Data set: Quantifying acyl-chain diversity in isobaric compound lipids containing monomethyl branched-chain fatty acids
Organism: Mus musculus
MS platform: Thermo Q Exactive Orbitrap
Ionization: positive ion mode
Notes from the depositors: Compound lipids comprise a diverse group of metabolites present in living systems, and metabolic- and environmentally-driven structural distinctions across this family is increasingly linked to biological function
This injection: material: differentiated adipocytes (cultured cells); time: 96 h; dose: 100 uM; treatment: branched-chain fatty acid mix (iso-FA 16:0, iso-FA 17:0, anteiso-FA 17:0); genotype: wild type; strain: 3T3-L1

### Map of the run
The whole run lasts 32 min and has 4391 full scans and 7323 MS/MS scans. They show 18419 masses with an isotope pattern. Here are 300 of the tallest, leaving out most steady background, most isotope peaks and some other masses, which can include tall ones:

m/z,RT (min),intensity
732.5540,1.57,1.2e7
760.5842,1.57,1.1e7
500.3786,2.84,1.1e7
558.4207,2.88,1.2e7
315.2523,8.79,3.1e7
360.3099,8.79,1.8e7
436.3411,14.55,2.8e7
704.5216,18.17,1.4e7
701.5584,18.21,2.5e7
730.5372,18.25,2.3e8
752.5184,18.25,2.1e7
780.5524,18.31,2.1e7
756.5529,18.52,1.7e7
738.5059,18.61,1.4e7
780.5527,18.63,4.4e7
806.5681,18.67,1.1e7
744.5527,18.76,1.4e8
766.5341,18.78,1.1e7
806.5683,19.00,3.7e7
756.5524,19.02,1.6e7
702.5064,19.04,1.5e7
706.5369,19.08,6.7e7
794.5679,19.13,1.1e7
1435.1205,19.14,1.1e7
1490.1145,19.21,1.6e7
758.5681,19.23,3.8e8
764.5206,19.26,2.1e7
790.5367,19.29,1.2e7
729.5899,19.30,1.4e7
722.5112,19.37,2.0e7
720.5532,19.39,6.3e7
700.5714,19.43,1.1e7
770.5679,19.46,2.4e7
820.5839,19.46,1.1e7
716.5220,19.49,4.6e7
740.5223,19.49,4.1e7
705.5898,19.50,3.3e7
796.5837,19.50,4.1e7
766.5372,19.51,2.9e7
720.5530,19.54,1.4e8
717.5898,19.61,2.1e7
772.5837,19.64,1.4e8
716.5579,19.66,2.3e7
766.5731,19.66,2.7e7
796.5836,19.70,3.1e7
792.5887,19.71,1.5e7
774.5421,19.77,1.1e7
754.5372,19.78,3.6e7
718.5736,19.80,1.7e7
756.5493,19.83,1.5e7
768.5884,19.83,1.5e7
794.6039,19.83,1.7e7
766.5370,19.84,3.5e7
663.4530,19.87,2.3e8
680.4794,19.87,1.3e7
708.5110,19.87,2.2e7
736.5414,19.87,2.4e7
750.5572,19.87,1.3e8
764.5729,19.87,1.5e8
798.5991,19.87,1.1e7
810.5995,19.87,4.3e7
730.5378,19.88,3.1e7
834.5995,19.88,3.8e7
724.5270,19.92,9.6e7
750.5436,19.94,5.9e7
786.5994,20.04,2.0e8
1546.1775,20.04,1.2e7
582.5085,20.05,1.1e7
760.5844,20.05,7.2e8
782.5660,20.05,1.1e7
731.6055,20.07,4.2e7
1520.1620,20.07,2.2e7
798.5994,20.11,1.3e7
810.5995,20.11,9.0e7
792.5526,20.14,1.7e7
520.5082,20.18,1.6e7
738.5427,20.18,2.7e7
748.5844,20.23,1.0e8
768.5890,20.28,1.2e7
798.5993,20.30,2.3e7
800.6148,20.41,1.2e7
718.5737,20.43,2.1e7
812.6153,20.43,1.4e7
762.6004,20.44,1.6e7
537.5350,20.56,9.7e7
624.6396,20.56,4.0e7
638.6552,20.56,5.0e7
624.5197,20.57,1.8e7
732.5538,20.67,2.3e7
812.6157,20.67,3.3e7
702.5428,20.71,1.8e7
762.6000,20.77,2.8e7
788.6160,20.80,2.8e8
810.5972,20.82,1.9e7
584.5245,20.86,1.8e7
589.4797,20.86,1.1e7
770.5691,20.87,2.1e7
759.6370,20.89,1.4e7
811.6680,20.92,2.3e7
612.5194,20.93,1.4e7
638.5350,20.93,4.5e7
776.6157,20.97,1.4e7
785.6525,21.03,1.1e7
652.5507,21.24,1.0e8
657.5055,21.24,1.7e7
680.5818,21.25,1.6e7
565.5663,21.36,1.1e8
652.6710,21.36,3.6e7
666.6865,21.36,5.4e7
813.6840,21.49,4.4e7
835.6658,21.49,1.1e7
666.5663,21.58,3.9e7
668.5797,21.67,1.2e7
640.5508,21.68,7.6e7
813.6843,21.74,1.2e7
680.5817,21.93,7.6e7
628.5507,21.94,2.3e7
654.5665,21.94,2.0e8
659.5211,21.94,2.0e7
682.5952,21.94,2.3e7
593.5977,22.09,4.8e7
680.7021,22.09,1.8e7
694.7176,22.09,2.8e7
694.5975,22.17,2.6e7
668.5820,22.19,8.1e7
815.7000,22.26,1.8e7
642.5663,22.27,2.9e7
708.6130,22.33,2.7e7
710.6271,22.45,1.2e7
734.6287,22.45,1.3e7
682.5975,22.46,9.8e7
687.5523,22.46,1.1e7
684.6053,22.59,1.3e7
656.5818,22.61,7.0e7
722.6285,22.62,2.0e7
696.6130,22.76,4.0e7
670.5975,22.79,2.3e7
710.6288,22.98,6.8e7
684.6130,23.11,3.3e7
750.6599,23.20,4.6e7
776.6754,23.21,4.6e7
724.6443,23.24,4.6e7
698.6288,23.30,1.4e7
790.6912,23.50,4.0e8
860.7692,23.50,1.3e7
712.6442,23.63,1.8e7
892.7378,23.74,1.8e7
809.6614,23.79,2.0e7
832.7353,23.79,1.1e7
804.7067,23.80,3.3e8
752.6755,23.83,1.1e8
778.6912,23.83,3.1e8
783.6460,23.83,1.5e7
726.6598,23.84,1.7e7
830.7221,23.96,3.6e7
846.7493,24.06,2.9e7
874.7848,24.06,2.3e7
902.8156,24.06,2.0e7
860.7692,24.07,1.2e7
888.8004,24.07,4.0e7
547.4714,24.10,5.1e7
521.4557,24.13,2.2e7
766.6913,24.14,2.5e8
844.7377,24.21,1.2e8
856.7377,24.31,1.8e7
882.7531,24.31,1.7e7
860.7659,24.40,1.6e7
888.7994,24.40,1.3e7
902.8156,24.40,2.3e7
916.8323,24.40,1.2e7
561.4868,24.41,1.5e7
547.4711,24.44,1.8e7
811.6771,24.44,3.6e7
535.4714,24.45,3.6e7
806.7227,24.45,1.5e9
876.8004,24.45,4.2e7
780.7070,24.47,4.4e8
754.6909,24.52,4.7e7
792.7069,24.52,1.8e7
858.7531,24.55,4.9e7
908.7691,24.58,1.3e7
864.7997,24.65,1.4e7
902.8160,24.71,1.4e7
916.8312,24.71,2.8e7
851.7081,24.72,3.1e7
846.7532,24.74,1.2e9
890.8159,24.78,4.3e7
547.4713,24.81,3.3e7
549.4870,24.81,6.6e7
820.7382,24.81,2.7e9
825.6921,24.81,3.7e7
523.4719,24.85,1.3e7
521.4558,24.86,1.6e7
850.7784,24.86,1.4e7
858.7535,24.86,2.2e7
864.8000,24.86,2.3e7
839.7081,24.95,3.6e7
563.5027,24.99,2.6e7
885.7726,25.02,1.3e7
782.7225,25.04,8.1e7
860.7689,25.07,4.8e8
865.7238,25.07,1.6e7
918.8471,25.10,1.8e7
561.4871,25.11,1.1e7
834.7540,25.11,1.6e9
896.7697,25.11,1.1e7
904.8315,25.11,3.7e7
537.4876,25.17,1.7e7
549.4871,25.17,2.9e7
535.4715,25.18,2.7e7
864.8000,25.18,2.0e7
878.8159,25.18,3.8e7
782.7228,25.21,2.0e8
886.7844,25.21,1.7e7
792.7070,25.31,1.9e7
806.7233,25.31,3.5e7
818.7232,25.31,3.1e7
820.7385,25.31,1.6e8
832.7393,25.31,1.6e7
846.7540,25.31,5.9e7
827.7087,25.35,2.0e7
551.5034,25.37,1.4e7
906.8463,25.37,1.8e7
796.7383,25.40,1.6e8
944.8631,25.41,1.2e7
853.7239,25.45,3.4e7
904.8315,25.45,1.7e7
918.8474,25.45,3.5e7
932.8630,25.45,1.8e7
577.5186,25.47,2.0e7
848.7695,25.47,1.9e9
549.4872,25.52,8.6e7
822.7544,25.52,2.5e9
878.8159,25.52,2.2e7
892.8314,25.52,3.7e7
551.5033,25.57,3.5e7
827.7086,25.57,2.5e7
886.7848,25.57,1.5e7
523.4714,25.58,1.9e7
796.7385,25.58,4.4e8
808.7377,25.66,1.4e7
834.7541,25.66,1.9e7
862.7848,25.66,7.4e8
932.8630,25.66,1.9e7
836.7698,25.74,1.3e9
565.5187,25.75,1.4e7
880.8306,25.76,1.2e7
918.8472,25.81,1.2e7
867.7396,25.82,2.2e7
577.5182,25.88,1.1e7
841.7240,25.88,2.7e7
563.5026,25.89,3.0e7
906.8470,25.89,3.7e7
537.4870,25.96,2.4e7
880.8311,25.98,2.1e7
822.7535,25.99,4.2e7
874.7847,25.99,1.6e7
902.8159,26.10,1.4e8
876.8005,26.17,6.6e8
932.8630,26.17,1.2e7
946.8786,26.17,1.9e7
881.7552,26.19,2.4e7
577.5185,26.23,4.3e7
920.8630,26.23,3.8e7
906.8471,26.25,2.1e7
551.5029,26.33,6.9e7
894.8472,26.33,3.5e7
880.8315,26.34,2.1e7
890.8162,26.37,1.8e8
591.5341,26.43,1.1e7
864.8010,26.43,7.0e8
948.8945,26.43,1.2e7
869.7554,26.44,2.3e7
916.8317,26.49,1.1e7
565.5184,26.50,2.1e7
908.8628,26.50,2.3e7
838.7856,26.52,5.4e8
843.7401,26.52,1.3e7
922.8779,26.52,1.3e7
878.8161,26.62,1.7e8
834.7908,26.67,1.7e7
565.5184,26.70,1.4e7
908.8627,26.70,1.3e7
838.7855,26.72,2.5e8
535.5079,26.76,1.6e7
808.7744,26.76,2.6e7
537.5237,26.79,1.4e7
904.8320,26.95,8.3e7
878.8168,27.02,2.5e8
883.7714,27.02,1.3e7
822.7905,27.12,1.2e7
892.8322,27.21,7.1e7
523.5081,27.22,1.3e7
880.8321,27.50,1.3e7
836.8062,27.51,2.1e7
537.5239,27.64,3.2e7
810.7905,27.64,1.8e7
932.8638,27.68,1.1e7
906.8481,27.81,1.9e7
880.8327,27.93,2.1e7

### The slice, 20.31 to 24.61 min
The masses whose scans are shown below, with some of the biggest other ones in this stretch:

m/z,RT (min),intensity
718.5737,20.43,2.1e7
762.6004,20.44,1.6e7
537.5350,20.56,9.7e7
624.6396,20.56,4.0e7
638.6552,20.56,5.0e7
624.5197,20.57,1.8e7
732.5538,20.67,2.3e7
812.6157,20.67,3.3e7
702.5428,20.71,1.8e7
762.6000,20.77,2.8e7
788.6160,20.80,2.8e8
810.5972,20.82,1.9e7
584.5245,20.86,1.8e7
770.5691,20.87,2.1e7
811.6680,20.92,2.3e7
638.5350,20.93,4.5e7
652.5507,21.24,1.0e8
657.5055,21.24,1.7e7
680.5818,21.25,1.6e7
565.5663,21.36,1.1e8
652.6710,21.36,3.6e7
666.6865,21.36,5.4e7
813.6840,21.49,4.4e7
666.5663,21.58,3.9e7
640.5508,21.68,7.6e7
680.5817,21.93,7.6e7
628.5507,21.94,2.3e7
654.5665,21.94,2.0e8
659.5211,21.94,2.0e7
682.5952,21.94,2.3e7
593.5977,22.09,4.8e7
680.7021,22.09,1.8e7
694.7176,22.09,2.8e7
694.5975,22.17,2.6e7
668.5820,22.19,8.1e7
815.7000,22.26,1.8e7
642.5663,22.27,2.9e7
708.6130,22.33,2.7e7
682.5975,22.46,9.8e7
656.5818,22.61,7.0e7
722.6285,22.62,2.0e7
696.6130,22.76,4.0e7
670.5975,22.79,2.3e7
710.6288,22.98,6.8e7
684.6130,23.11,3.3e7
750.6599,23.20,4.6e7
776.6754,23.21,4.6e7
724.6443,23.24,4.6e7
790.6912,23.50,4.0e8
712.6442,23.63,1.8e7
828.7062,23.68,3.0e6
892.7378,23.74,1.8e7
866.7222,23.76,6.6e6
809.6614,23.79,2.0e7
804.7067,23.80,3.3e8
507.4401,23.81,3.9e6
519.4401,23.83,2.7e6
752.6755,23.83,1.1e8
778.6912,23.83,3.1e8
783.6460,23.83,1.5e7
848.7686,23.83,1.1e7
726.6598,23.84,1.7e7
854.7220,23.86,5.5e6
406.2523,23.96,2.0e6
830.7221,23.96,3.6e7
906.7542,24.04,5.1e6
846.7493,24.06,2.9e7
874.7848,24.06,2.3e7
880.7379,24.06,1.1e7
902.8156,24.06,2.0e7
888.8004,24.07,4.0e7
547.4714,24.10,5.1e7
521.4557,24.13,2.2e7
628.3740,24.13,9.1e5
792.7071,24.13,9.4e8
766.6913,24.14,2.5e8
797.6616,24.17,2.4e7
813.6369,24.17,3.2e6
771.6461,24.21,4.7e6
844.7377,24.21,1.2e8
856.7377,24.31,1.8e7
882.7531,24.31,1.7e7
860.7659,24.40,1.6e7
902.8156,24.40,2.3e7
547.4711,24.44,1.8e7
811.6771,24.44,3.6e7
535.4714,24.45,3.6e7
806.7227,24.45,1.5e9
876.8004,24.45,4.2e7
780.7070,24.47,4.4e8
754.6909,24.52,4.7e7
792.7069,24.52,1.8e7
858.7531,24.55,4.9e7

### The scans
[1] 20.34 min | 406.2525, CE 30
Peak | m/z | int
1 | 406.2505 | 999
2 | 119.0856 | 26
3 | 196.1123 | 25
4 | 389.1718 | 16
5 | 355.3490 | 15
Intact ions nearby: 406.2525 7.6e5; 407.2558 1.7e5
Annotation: Tentatively diAMS, CC(C)(c1ccccc1)c1ccc(Nc2ccc(C(C)(C)c3ccccc3)cc2)cc1 (C30H31N, [M+H]+). Confidence 0.60.
Peak assignments: 406.2505: C30H32N+ precursor | 196.1123: C14H14N+ | 119.0856: C9H11+
Ranked candidates for C30H31N [M+H]+: 60% diAMS, CC(C)(c1ccccc1)c1ccc(Nc2ccc(C(C)(C)c3ccccc3)cc2)cc1 | 10% CC(C)(c1ccccc1)c1ccc(Nc2cccc(C(C)(C)c3ccccc3)c2)cc1 | 4% Cc1ccc(C(C)c2ccc(Nc3ccc(C(C)c4ccc(C)cc4)cc3)cc2)cc1 | 26% not listed

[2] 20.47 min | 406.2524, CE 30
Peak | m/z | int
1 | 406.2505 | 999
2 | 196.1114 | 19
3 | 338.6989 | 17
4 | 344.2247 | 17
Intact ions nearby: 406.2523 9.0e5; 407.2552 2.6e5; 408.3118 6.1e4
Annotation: Ion formula C30H32N+; adduct and structure open. This scan alone may not settle the call.

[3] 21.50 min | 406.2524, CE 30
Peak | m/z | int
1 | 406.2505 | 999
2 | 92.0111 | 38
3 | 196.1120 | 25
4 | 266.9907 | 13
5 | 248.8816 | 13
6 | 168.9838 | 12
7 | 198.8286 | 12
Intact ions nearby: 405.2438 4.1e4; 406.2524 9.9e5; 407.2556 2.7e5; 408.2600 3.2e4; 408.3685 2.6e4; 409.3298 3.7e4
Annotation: Ion formula C30H32N+; adduct and structure open. This scan alone may not settle the call.

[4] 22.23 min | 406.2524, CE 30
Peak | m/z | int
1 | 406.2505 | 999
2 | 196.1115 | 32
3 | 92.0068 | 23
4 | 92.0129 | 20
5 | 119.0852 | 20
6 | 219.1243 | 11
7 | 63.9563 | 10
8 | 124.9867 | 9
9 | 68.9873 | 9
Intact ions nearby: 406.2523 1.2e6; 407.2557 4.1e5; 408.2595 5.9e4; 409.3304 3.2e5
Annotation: Best ion formula, uncertain: C30H32N+. This scan alone may not settle the call.

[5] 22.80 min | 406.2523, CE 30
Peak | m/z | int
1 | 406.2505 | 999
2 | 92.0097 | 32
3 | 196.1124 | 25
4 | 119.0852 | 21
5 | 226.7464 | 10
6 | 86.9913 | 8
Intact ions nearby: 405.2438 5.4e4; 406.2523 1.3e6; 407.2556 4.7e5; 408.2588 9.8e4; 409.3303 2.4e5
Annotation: Best ion formula, uncertain: C30H32N+.

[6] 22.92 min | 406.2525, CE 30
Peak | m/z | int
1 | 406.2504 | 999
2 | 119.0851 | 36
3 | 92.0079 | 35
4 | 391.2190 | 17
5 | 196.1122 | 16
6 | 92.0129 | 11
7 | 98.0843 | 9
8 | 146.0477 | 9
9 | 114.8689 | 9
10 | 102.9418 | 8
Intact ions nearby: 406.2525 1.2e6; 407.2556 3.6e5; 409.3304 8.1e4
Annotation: Ion formula C30H32N+; adduct and structure open. This scan alone may not settle the call.

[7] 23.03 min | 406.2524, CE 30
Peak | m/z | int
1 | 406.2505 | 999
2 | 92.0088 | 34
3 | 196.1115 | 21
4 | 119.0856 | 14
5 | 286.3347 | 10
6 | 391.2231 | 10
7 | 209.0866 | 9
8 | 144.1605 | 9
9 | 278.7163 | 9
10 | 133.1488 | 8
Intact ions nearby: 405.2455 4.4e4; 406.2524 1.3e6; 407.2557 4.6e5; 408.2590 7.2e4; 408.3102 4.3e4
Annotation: Ion formula C30H32N+; adduct and structure open. This scan alone may not settle the call.

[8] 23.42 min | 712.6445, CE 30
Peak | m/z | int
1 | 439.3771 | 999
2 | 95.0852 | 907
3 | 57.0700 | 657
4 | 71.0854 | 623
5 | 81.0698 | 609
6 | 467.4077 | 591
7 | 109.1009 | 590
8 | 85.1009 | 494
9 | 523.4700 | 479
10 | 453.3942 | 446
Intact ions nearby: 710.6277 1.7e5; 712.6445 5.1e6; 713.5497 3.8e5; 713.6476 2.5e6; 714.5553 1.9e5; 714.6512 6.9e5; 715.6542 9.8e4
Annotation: Lipid: TG 40:0 (C43H82O6, [M+NH4]+).
Peak assignments: 523.4700: C33H63O4+ | 467.4077: C29H55O4+ | 453.3942: C28H53O4+ | 439.3771: C27H51O4+ | 109.1009: C8H13+ | 95.0852: C7H11+ | 85.1009: C6H13+ | 81.0698: C6H9+ | 71.0854: C5H11+ | 57.0700: C4H9+

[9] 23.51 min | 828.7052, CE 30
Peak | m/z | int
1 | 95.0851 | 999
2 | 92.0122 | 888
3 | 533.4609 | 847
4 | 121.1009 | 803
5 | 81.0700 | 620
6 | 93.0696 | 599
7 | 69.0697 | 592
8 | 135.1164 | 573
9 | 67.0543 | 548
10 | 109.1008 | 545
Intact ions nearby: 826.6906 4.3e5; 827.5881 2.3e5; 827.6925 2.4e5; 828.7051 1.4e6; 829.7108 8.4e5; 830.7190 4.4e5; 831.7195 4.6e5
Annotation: Ion formula C52H94NO6+; adduct and structure open. Confidence 0.97.
Peak assignments: 135.1164: C10H15+ | 121.1009: C9H13+ | 109.1008: C8H13+ | 95.0851: C7H11+ | 93.0696: C7H9+ | 81.0700: C6H9+ | 69.0697: C5H9+ | 67.0543: C5H7+

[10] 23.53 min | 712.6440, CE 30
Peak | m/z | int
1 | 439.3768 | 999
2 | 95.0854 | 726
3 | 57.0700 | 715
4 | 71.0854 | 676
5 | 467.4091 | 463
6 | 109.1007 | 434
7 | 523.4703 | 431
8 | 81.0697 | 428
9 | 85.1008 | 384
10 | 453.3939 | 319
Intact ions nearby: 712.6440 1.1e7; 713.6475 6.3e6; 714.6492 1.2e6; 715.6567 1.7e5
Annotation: Lipid: TG 40:0 (C43H82O6, [M+NH4]+).
Peak assignments: 523.4703: C33H63O4+ | 467.4091: C29H55O4+ | 453.3939: C28H53O4+ | 439.3768: C27H51O4+ | 109.1007: C8H13+ | 95.0854: C7H11+ | 85.1008: C6H13+ | 81.0697: C6H9+ | 71.0854: C5H11+ | 57.0700: C4H9+

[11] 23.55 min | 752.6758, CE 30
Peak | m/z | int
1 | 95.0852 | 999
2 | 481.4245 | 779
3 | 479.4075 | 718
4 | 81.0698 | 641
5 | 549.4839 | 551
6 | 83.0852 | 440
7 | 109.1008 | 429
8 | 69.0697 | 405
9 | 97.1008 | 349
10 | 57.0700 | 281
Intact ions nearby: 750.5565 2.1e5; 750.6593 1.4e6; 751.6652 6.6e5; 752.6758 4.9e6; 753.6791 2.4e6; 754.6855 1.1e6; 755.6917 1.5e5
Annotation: triacylglycerol; TG 43:1; C46H86O6; [M+NH4]+.
Peak assignments: 481.4245: C30H57O4+ | 479.4075: C30H55O4+ | 109.1008: C8H13+ | 97.1008: C7H13+ | 95.0852: C7H11+ | 83.0852: C6H11+ | 81.0698: C6H9+ | 69.0697: C5H9+ | 57.0700: C4H9+

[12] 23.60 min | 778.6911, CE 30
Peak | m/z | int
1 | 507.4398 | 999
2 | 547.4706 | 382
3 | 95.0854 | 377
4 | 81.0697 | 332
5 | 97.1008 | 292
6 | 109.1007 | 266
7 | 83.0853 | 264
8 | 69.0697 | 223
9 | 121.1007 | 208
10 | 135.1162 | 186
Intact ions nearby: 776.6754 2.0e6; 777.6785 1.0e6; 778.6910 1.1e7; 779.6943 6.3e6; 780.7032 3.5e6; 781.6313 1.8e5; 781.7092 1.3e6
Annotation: triacylglycerol; TG 45:2; C48H88O6; [M+NH4]+.
Peak assignments: 547.4706: C35H63O4+ | 507.4398: C32H59O4+ | 135.1162: C10H15+ | 121.1007: C9H13+ | 109.1007: C8H13+ | 97.1008: C7H13+ | 95.0854: C7H11+ | 83.0853: C6H11+ | 81.0697: C6H9+ | 69.0697: C5H9+

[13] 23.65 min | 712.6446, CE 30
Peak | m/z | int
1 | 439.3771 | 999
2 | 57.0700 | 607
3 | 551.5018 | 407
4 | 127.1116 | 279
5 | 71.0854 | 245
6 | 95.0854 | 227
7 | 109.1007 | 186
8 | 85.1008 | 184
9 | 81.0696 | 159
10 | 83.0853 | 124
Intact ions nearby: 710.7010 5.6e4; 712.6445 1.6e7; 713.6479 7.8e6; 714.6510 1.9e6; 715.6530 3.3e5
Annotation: triacylglycerol; TG 40:0; C43H82O6; [M+NH4]+.
Peak assignments: 551.5018: C35H67O4+ | 439.3771: C27H51O4+ | 127.1116: C8H15O+ | 109.1007: C8H13+ | 95.0854: C7H11+ | 85.1008: C6H13+ | 83.0853: C6H11+ | 81.0696: C6H9+ | 71.0854: C5H11+ | 57.0700: C4H9+

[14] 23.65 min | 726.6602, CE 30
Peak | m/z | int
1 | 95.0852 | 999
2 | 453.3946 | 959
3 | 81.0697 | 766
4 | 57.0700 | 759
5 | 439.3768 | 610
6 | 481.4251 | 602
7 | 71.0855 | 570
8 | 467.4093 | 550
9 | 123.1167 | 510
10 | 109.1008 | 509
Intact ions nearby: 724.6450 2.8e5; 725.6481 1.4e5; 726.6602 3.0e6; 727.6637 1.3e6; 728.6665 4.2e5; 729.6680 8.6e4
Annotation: triacylglycerol; TG 41:0; C44H84O6; [M+NH4]+.
Peak assignments: 481.4251: C30H57O4+ | 467.4093: C29H55O4+ | 439.3768: C27H51O4+ | 123.1167: C9H15+ | 109.1008: C8H13+ | 95.0852: C7H11+ | 81.0697: C6H9+ | 71.0855: C5H11+ | 57.0700: C4H9+

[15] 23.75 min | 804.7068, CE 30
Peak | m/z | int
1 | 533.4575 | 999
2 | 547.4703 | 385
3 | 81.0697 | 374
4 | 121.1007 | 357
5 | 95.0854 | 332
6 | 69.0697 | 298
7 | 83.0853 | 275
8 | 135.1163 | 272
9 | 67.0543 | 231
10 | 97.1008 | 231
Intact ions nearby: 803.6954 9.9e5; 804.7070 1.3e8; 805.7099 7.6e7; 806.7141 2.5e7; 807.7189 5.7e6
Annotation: Lipid: TG 47:3 (C50H90O6, [M+NH4]+).
Peak assignments: 547.4703: C35H63O4+ | 135.1163: C10H15+ | 121.1007: C9H13+ | 97.1008: C7H13+ | 95.0854: C7H11+ | 83.0853: C6H11+ | 81.0697: C6H9+ | 69.0697: C5H9+ | 67.0543: C5H7+

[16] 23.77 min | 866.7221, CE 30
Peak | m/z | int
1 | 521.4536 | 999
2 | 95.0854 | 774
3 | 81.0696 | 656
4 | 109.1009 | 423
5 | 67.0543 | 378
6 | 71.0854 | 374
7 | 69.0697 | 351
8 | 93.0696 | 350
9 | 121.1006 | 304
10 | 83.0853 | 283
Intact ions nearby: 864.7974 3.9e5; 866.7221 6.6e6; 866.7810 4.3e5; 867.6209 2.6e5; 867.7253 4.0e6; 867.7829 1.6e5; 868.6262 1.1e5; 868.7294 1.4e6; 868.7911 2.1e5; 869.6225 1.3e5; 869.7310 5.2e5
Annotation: Level 3: TG 52:7 | C55H92O6 | [M+NH4]+.
Peak assignments: 521.4536: C33H61O4+ | 121.1006: C9H13+ | 109.1009: C8H13+ | 95.0854: C7H11+ | 93.0696: C7H9+ | 83.0853: C6H11+ | 81.0696: C6H9+ | 71.0854: C5H11+ | 69.0697: C5H9+ | 67.0543: C5H7+

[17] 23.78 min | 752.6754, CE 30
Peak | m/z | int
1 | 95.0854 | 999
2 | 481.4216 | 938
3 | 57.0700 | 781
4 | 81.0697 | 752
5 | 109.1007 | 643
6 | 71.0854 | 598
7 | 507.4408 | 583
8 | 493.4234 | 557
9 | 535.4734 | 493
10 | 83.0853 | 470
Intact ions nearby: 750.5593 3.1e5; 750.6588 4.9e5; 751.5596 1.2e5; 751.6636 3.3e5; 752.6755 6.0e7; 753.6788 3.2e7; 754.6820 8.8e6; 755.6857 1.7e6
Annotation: triacylglycerol; TG 43:1; C46H86O6; [M+NH4]+.
Peak assignments: 507.4408: C32H59O4+ | 493.4234: C31H57O4+ | 109.1007: C8H13+ | 95.0854: C7H11+ | 83.0853: C6H11+ | 81.0697: C6H9+ | 71.0854: C5H11+ | 57.0700: C4H9+

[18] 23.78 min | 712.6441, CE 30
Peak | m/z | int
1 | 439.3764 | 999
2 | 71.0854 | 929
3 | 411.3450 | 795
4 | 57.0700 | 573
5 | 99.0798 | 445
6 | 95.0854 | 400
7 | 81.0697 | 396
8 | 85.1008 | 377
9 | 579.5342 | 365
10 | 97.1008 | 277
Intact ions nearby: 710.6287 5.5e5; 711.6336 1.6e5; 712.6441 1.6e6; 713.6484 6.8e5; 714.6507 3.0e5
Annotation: [M+NH4]+ of TG 40:0, C43H82O6 (rule-based lipid annotation).
Peak assignments: 579.5342: C37H71O4+ | 439.3764: C27H51O4+ | 411.3450: C25H47O4+ | 99.0798: C6H11O+ | 97.1008: C7H13+ | 95.0854: C7H11+ | 85.1008: C6H13+ | 81.0697: C6H9+ | 71.0854: C5H11+ | 57.0700: C4H9+

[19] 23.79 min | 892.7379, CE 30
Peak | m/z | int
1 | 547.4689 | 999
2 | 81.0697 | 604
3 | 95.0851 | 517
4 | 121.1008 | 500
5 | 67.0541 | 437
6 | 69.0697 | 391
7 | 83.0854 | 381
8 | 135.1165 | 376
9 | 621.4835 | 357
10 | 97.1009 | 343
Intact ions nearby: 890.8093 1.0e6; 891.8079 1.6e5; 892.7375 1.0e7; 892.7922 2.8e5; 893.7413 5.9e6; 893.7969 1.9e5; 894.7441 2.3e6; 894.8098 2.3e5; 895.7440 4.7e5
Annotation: triacylglycerol; TG 54:8; C57H94O6; [M+NH4]+.
Peak assignments: 547.4689: C35H63O4+ | 135.1165: C10H15+ | 121.1008: C9H13+ | 97.1009: C7H13+ | 95.0851: C7H11+ | 83.0854: C6H11+ | 81.0697: C6H9+ | 69.0697: C5H9+ | 67.0541: C5H7+

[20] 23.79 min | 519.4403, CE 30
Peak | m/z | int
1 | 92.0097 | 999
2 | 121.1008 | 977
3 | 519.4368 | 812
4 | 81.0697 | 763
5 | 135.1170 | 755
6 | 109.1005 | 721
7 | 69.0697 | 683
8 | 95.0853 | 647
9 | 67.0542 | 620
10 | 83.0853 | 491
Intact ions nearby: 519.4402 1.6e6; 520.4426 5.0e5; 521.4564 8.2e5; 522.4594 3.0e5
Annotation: Best ion formula, uncertain: C33H59O4+. May be an in-source fragment. Confidence 0.61.
Peak assignments: 519.4368: C33H59O4+ precursor | 135.1170: C10H15+ | 121.1008: C9H13+ | 109.1005: C8H13+ | 95.0853: C7H11+ | 83.0853: C6H11+ | 81.0697: C6H9+ | 69.0697: C5H9+ | 67.0542: C5H7+

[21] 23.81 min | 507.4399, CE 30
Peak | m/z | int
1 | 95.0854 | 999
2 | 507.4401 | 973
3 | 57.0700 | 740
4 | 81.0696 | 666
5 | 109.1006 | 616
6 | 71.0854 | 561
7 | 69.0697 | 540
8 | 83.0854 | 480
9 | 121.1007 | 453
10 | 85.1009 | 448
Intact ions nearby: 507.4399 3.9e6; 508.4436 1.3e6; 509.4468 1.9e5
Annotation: This mass peaks at the same time as that of scan 12, which has this ion among its fragments, so it may be a piece broken off in the ion source. Going by this scan only: Ion formula C32H59O4+; adduct and structure open. May be an in-source fragment. Confidence 0.98.
Peak assignments: 507.4401: C32H59O4+ precursor | 121.1007: C9H13+ | 109.1006: C8H13+ | 95.0854: C7H11+ | 85.1009: C6H13+ | 83.0854: C6H11+ | 81.0696: C6H9+ | 71.0854: C5H11+ | 69.0697: C5H9+ | 57.0700: C4H9+

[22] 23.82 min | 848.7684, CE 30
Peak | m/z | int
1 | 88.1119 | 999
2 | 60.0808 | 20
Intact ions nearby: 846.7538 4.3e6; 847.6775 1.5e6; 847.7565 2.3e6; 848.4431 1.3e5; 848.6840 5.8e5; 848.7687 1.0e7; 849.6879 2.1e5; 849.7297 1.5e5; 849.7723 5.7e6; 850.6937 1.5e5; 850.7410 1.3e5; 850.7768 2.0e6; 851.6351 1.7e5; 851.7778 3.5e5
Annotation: Ion formula C53H102NO6+; adduct and structure open. Confidence 0.95.

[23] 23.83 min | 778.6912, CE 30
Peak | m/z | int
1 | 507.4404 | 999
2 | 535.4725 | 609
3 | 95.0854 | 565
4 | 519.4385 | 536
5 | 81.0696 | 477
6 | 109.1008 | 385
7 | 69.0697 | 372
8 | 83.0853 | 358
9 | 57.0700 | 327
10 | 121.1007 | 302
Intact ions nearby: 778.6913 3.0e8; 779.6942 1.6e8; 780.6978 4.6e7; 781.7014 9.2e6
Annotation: triacylglycerol; TG 45:2; C48H88O6; [M+NH4]+.
Peak assignments: 535.4725: C34H63O4+ | 519.4385: C33H59O4+ | 507.4404: C32H59O4+ | 121.1007: C9H13+ | 109.1008: C8H13+ | 95.0854: C7H11+ | 83.0853: C6H11+ | 81.0696: C6H9+ | 69.0697: C5H9+ | 57.0700: C4H9+

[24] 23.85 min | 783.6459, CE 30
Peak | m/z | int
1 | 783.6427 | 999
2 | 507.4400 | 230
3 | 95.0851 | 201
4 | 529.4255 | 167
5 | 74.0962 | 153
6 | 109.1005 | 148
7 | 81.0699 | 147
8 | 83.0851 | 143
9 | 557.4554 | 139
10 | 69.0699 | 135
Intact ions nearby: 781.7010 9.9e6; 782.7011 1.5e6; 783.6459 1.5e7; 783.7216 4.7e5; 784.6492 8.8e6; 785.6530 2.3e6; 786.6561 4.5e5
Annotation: This mass peaks at the same time as that of scan 12, and together they fit one molecule, C48H88O6, as [M+NH4]+ there and [M+Na]+ here. So this ion is probably C48H88NaO6+.
Peak assignments: 783.6427: C48H88NaO6+ precursor | 557.4554: C36H61O4+ | 529.4255: C34H57O4+ | 507.4400: C32H59O4+ | 109.1005: C8H13+ | 95.0851: C7H11+ | 83.0851: C6H11+ | 81.0699: C6H9+ | 69.0699: C5H9+

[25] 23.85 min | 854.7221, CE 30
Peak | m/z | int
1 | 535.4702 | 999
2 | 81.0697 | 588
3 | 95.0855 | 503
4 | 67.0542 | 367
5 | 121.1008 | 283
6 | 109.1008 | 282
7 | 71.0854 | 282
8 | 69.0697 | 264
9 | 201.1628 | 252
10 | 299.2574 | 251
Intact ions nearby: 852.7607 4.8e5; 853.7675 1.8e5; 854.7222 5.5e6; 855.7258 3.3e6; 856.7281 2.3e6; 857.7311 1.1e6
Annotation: Best ion formula, uncertain: C54H96NO6+.
Peak assignments: 535.4702: C34H63O4+ | 299.2574: C18H35O3+ | 201.1628: C15H21+ | 121.1008: C9H13+ | 109.1008: C8H13+ | 95.0855: C7H11+ | 81.0697: C6H9+ | 71.0854: C5H11+ | 69.0697: C5H9+ | 67.0542: C5H7+

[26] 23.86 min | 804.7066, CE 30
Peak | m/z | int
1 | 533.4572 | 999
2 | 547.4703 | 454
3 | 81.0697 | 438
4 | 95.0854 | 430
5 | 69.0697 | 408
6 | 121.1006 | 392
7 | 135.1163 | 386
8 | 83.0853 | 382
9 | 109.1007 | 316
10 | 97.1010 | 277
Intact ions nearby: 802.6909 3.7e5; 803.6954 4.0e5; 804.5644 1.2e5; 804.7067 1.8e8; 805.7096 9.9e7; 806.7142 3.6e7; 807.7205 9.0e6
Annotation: triacylglycerol; TG 47:3; C50H90O6; [M+NH4]+.
Peak assignments: 547.4703: C35H63O4+ | 135.1163: C10H15+ | 121.1006: C9H13+ | 109.1007: C8H13+ | 97.1010: C7H13+ | 95.0854: C7H11+ | 83.0853: C6H11+ | 81.0697: C6H9+ | 69.0697: C5H9+

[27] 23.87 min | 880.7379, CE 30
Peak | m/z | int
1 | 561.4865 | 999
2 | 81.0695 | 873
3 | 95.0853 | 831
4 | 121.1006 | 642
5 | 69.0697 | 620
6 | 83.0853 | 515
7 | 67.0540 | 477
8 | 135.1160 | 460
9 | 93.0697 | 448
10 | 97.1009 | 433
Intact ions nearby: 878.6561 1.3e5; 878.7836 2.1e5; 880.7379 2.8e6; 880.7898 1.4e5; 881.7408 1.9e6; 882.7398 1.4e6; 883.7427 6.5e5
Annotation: Ion formula C56H98NO6+; adduct and structure open. Confidence 0.99.
Peak assignments: 561.4865: C36H65O4+ | 135.1160: C10H15+ | 121.1006: C9H13+ | 97.1009: C7H13+ | 95.0853: C7H11+ | 93.0697: C7H9+ | 83.0853: C6H11+ | 81.0695: C6H9+ | 69.0697: C5H9+ | 67.0540: C5H7+

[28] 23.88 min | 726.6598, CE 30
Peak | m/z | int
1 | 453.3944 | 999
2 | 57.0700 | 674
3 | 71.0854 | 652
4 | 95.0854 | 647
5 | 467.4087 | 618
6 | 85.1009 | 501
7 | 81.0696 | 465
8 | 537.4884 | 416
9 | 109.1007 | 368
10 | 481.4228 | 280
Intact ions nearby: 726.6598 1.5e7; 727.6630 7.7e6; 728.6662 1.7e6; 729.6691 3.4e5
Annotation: triacylglycerol; TG 41:0; C44H84O6; [M+NH4]+.
Peak assignments: 481.4228: C30H57O4+ | 467.4087: C29H55O4+ | 109.1007: C8H13+ | 95.0854: C7H11+ | 85.1009: C6H13+ | 81.0696: C6H9+ | 71.0854: C5H11+ | 57.0700: C4H9+

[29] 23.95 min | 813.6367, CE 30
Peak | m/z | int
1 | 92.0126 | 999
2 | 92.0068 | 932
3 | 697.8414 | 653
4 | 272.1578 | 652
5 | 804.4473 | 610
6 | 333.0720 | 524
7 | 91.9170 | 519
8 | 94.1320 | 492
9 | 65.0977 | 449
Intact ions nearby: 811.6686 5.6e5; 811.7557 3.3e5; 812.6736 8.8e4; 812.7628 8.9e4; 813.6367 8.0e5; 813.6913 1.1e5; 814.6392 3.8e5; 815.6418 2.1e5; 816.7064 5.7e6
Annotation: Ion formula C49H90KO6+; adduct and structure open. Another ion of the same compound would help confirm this. Some main peaks are unassigned, so the spectrum may be mixed.

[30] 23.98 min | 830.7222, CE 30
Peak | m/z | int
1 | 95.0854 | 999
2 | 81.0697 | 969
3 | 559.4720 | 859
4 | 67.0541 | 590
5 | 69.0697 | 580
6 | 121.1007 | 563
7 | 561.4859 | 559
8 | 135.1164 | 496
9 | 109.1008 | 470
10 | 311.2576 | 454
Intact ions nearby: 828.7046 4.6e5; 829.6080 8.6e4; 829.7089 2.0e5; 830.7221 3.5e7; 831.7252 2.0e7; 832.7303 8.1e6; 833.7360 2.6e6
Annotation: triacylglycerol; TG 49:4; C52H92O6; [M+NH4]+.
Peak assignments: 561.4859: C36H65O4+ | 559.4720: C36H63O4+ | 311.2576: C19H35O3+ | 135.1164: C10H15+ | 121.1007: C9H13+ | 109.1008: C8H13+ | 95.0854: C7H11+ | 81.0697: C6H9+ | 69.0697: C5H9+ | 67.0541: C5H7+

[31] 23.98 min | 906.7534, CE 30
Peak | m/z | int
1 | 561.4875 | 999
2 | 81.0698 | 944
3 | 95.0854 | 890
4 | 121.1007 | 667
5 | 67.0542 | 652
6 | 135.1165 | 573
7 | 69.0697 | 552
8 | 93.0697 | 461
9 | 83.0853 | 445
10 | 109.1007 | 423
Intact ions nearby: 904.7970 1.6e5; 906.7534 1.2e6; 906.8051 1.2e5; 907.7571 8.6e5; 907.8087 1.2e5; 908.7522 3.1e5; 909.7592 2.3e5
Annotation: Ion formula C58H100NO6+; adduct and structure open. Confidence 0.98.
Peak assignments: 561.4875: C36H65O4+ | 135.1165: C10H15+ | 121.1007: C9H13+ | 109.1007: C8H13+ | 95.0854: C7H11+ | 93.0697: C7H9+ | 83.0853: C6H11+ | 81.0698: C6H9+ | 69.0697: C5H9+ | 67.0542: C5H7+

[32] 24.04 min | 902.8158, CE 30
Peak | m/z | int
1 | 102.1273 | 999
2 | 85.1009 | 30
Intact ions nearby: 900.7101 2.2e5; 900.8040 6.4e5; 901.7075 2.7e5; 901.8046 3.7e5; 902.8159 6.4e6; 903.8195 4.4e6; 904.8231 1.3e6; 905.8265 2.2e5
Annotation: Ion formula C57H108NO6+; adduct and structure open. Confidence 0.98. Class: Glycerolipids.

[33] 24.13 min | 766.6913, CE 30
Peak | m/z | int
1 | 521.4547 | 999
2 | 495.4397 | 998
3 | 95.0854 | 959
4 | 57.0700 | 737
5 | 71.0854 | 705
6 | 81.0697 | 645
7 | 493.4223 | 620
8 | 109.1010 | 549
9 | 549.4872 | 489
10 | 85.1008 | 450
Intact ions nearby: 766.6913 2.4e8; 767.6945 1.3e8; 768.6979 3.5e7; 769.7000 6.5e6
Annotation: triacylglycerol; TG 44:1; C47H88O6; [M+NH4]+.
Peak assignments: 549.4872: C35H65O4+ | 521.4547: C33H61O4+ | 495.4397: C31H59O4+ | 493.4223: C31H57O4+ | 109.1010: C8H13+ | 95.0854: C7H11+ | 85.1008: C6H13+ | 81.0697: C6H9+ | 71.0854: C5H11+ | 57.0700: C4H9+

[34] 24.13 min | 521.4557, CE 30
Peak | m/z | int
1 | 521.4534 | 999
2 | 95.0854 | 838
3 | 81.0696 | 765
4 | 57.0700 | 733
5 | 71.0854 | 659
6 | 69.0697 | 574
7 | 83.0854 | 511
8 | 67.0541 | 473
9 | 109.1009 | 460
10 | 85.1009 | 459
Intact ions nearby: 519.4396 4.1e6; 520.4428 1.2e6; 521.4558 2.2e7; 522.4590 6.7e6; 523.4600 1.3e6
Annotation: Elutes with scan 33, whose fragments include this mass, so it may be a piece formed before the scan. Going by this scan only: Ion formula C33H61O4+; adduct and structure open. Confidence 0.99.
Peak assignments: 521.4534: C33H61O4+ precursor | 109.1009: C8H13+ | 95.0854: C7H11+ | 85.1009: C6H13+ | 83.0854: C6H11+ | 81.0696: C6H9+ | 71.0854: C5H11+ | 69.0697: C5H9+ | 67.0541: C5H7+ | 57.0700: C4H9+

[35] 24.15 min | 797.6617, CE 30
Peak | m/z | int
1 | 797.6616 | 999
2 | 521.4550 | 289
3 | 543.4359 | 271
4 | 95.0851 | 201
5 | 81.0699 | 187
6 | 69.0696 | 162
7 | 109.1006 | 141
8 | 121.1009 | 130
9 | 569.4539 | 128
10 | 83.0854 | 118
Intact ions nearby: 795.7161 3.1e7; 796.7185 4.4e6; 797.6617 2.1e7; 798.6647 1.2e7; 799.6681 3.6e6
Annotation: Appears at about the same time as scan 29, and together they fit one molecule, C49H90O6, as [M+K]+ there and [M+Na]+ here. That would make the ion C49H90NaO6+.
Peak assignments: 797.6616: C49H90NaO6+ precursor | 569.4539: C35H62NaO4+ | 543.4359: C33H60NaO4+ | 521.4550: C33H61O4+ | 121.1009: C9H13+ | 109.1006: C8H13+ | 95.0851: C7H11+ | 83.0854: C6H11+ | 81.0699: C6H9+ | 69.0696: C5H9+

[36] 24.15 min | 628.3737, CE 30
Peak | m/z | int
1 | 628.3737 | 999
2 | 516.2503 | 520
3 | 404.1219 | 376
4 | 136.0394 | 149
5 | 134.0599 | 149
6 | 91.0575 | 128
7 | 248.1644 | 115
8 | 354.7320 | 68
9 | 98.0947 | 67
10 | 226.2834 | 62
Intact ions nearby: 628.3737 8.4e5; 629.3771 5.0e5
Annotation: [M+H]+ of C38H49N3O5, probably Bemotrizinol, CCCCC(CC)COc1ccc(-c2nc(-c3ccc(OC)cc3)nc(-c3ccc(OCC(CC)CCCC)cc3O)n2)c(O)c1.

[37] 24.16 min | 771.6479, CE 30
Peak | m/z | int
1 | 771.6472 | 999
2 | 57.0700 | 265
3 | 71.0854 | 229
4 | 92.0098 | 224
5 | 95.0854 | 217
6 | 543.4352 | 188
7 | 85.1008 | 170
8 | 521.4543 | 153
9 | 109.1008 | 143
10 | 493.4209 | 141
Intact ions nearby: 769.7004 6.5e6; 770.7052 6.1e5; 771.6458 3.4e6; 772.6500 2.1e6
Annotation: Best ion formula, uncertain: C47H88NaO6+.
Peak assignments: 771.6472: C47H88NaO6+ precursor | 543.4352: C33H60NaO4+ | 493.4209: C29H58NaO4+ | 109.1008: C8H13+ | 95.0854: C7H11+ | 85.1008: C6H13+ | 71.0854: C5H11+ | 57.0700: C4H9+

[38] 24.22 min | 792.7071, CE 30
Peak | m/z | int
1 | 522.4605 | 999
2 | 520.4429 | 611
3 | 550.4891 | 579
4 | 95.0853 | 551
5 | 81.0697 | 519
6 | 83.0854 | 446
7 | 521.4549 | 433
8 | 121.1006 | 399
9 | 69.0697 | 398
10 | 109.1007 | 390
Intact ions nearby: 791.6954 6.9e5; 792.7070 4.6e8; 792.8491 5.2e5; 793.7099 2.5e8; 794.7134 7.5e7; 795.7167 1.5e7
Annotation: Comes out with scan 35, and the two masses fit one molecule, C49H90O6, as [M+Na]+ there and [M+NH4]+ here. Level 3: TG 46:2 | C49H90O6 | [M+NH4]+.
Peak assignments: 521.4549: C33H61O4+ | 121.1006: C9H13+ | 109.1007: C8H13+ | 95.0853: C7H11+ | 83.0854: C6H11+ | 81.0697: C6H9+ | 69.0697: C5H9+

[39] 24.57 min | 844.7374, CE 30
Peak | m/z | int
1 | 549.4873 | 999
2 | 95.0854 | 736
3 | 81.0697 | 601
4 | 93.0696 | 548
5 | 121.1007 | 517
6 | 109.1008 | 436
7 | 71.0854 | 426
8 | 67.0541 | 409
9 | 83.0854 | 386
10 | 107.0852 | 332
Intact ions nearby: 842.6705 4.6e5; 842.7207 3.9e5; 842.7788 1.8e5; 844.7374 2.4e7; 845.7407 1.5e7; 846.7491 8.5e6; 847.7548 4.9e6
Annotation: Ion C53H98NO6+, likely [M+NH4]+ of C53H94O6; structure open. Confidence 0.96.
Peak assignments: 549.4873: C35H65O4+ | 121.1007: C9H13+ | 109.1008: C8H13+ | 107.0852: C8H11+ | 95.0854: C7H11+ | 93.0696: C7H9+ | 83.0854: C6H11+ | 81.0697: C6H9+ | 71.0854: C5H11+ | 67.0541: C5H7+

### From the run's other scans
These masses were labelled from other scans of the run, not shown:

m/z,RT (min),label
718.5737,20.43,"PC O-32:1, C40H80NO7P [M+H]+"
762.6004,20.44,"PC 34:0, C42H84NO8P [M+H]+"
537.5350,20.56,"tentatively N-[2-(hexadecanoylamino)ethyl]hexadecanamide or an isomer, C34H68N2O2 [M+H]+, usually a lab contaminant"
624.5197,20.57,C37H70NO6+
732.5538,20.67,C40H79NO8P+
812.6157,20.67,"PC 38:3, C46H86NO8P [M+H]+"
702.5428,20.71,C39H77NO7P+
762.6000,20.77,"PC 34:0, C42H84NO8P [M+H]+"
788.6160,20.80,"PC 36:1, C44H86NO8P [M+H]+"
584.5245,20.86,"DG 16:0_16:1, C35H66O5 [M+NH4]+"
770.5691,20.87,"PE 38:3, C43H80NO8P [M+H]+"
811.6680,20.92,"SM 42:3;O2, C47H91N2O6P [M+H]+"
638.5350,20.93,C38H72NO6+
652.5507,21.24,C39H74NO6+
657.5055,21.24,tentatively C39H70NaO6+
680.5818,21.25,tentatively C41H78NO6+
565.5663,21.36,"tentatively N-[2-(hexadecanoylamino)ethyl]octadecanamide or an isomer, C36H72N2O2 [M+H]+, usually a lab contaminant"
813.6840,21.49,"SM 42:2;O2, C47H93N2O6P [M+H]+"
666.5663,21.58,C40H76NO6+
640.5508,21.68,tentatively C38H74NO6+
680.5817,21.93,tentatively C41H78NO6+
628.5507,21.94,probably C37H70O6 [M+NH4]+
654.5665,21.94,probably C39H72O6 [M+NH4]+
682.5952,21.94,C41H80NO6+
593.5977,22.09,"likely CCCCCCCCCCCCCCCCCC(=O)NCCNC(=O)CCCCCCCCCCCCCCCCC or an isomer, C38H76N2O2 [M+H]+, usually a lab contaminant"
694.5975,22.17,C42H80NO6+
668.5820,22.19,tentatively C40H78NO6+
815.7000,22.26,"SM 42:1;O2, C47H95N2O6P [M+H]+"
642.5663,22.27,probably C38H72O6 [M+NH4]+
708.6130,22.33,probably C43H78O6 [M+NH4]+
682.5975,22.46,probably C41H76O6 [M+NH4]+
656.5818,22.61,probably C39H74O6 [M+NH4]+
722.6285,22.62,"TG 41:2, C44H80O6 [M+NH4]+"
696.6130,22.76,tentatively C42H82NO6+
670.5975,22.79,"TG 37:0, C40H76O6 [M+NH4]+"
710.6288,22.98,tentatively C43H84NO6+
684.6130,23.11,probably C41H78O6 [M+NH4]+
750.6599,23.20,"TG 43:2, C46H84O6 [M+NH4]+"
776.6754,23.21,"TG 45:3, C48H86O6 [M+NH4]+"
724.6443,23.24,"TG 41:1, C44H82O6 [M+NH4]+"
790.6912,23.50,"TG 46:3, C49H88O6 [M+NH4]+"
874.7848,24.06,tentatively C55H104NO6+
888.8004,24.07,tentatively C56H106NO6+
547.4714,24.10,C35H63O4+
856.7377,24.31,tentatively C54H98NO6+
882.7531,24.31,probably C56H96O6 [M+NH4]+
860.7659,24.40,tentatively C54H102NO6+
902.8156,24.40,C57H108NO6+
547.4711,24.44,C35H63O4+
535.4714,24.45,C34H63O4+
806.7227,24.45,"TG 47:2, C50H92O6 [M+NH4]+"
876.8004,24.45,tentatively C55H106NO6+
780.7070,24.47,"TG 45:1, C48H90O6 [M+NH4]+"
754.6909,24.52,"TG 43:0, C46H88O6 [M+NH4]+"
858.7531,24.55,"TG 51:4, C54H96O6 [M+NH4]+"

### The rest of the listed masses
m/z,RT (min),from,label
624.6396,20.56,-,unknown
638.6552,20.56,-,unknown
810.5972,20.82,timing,probably [M+Na]+ of the molecule that gives 788.6160 (PC 36:1)
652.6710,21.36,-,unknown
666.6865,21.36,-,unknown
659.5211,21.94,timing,probably [M+Na]+ of the molecule that gives 654.5665 (C39H72O6)
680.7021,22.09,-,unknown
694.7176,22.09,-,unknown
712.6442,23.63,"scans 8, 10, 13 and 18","TG 40:0, C43H82O6 [M+NH4]+"
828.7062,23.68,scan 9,C52H94NO6+
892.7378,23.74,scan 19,"TG 54:8, C57H94O6 [M+NH4]+"
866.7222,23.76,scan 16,"TG 52:7, C55H92O6 [M+NH4]+"
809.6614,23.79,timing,probably [M+Na]+ of the molecule that gives 804.7067 (TG 47:3)
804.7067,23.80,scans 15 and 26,"TG 47:3, C50H90O6 [M+NH4]+"
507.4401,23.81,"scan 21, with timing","C32H59O4+, probably an in-source fragment of the molecule that gives 778.6912 (TG 45:2)"
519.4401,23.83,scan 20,tentatively C33H59O4+
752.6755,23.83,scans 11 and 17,"TG 43:1, C46H86O6 [M+NH4]+"
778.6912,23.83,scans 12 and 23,"TG 45:2, C48H88O6 [M+NH4]+"
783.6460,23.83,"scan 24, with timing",probably [M+Na]+ of the molecule that gives 778.6912 (TG 45:2)
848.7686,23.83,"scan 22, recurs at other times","C53H102NO6+ (perhaps background, or a peak's tail)"
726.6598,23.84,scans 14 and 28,"TG 41:0, C44H84O6 [M+NH4]+"
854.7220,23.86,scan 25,tentatively C54H96NO6+
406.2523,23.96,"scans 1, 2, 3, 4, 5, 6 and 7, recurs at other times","tentatively diAMS, C30H31N [M+H]+, usually a lab contaminant (perhaps background, or a peak's tail)"
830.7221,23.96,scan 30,"TG 49:4, C52H92O6 [M+NH4]+"
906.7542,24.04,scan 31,C58H100NO6+
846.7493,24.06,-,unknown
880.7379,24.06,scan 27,C56H98NO6+
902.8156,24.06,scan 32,C57H108NO6+
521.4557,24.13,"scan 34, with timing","C33H61O4+, probably an in-source fragment of the molecule that gives 792.7071 (TG 46:2)"
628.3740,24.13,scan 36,"likely Bemotrizinol, C38H49N3O5 [M+H]+, usually a lab contaminant"
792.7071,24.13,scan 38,"TG 46:2, C49H90O6 [M+NH4]+"
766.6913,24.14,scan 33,"TG 44:1, C47H88O6 [M+NH4]+"
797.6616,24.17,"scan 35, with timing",probably [M+Na]+ of the molecule that gives 792.7071 (TG 46:2)
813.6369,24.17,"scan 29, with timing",probably [M+K]+ of the molecule that gives 792.7071 (TG 46:2)
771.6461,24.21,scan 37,tentatively C47H88NaO6+
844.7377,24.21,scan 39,probably C53H94O6 [M+NH4]+
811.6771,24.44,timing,probably [M+Na]+ of the molecule that gives 806.7227 (TG 47:2)
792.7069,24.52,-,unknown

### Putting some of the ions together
- At 20.80 min, 2 masses probably come from one molecule, PC 36:1 (C44H86NO8P): 788.6160 [M+H]+ and 810.5972 [M+Na]+.
- At 21.94 min, 2 masses probably come from one molecule, C39H72O6: 654.5665 [M+NH4]+ and 659.5211 [M+Na]+.
- At 23.80 min, 2 masses probably come from one molecule, TG 47:3 (C50H90O6): 804.7067 [M+NH4]+ and 809.6614 [M+Na]+.
- At 23.83 min, 3 masses probably come from one molecule, TG 45:2 (C48H88O6): 778.6912 [M+NH4]+, 783.6460 [M+Na]+ and 507.4401 fragment.
- At 24.13 min, 4 masses probably come from one molecule, TG 46:2 (C49H90O6): 792.7071 [M+NH4]+, 797.6616 [M+Na]+, 813.6369 [M+K]+ and 521.4557 fragment.
- At 24.45 min, 2 masses probably come from one molecule, TG 47:2 (C50H92O6): 806.7227 [M+NH4]+ and 811.6771 [M+Na]+.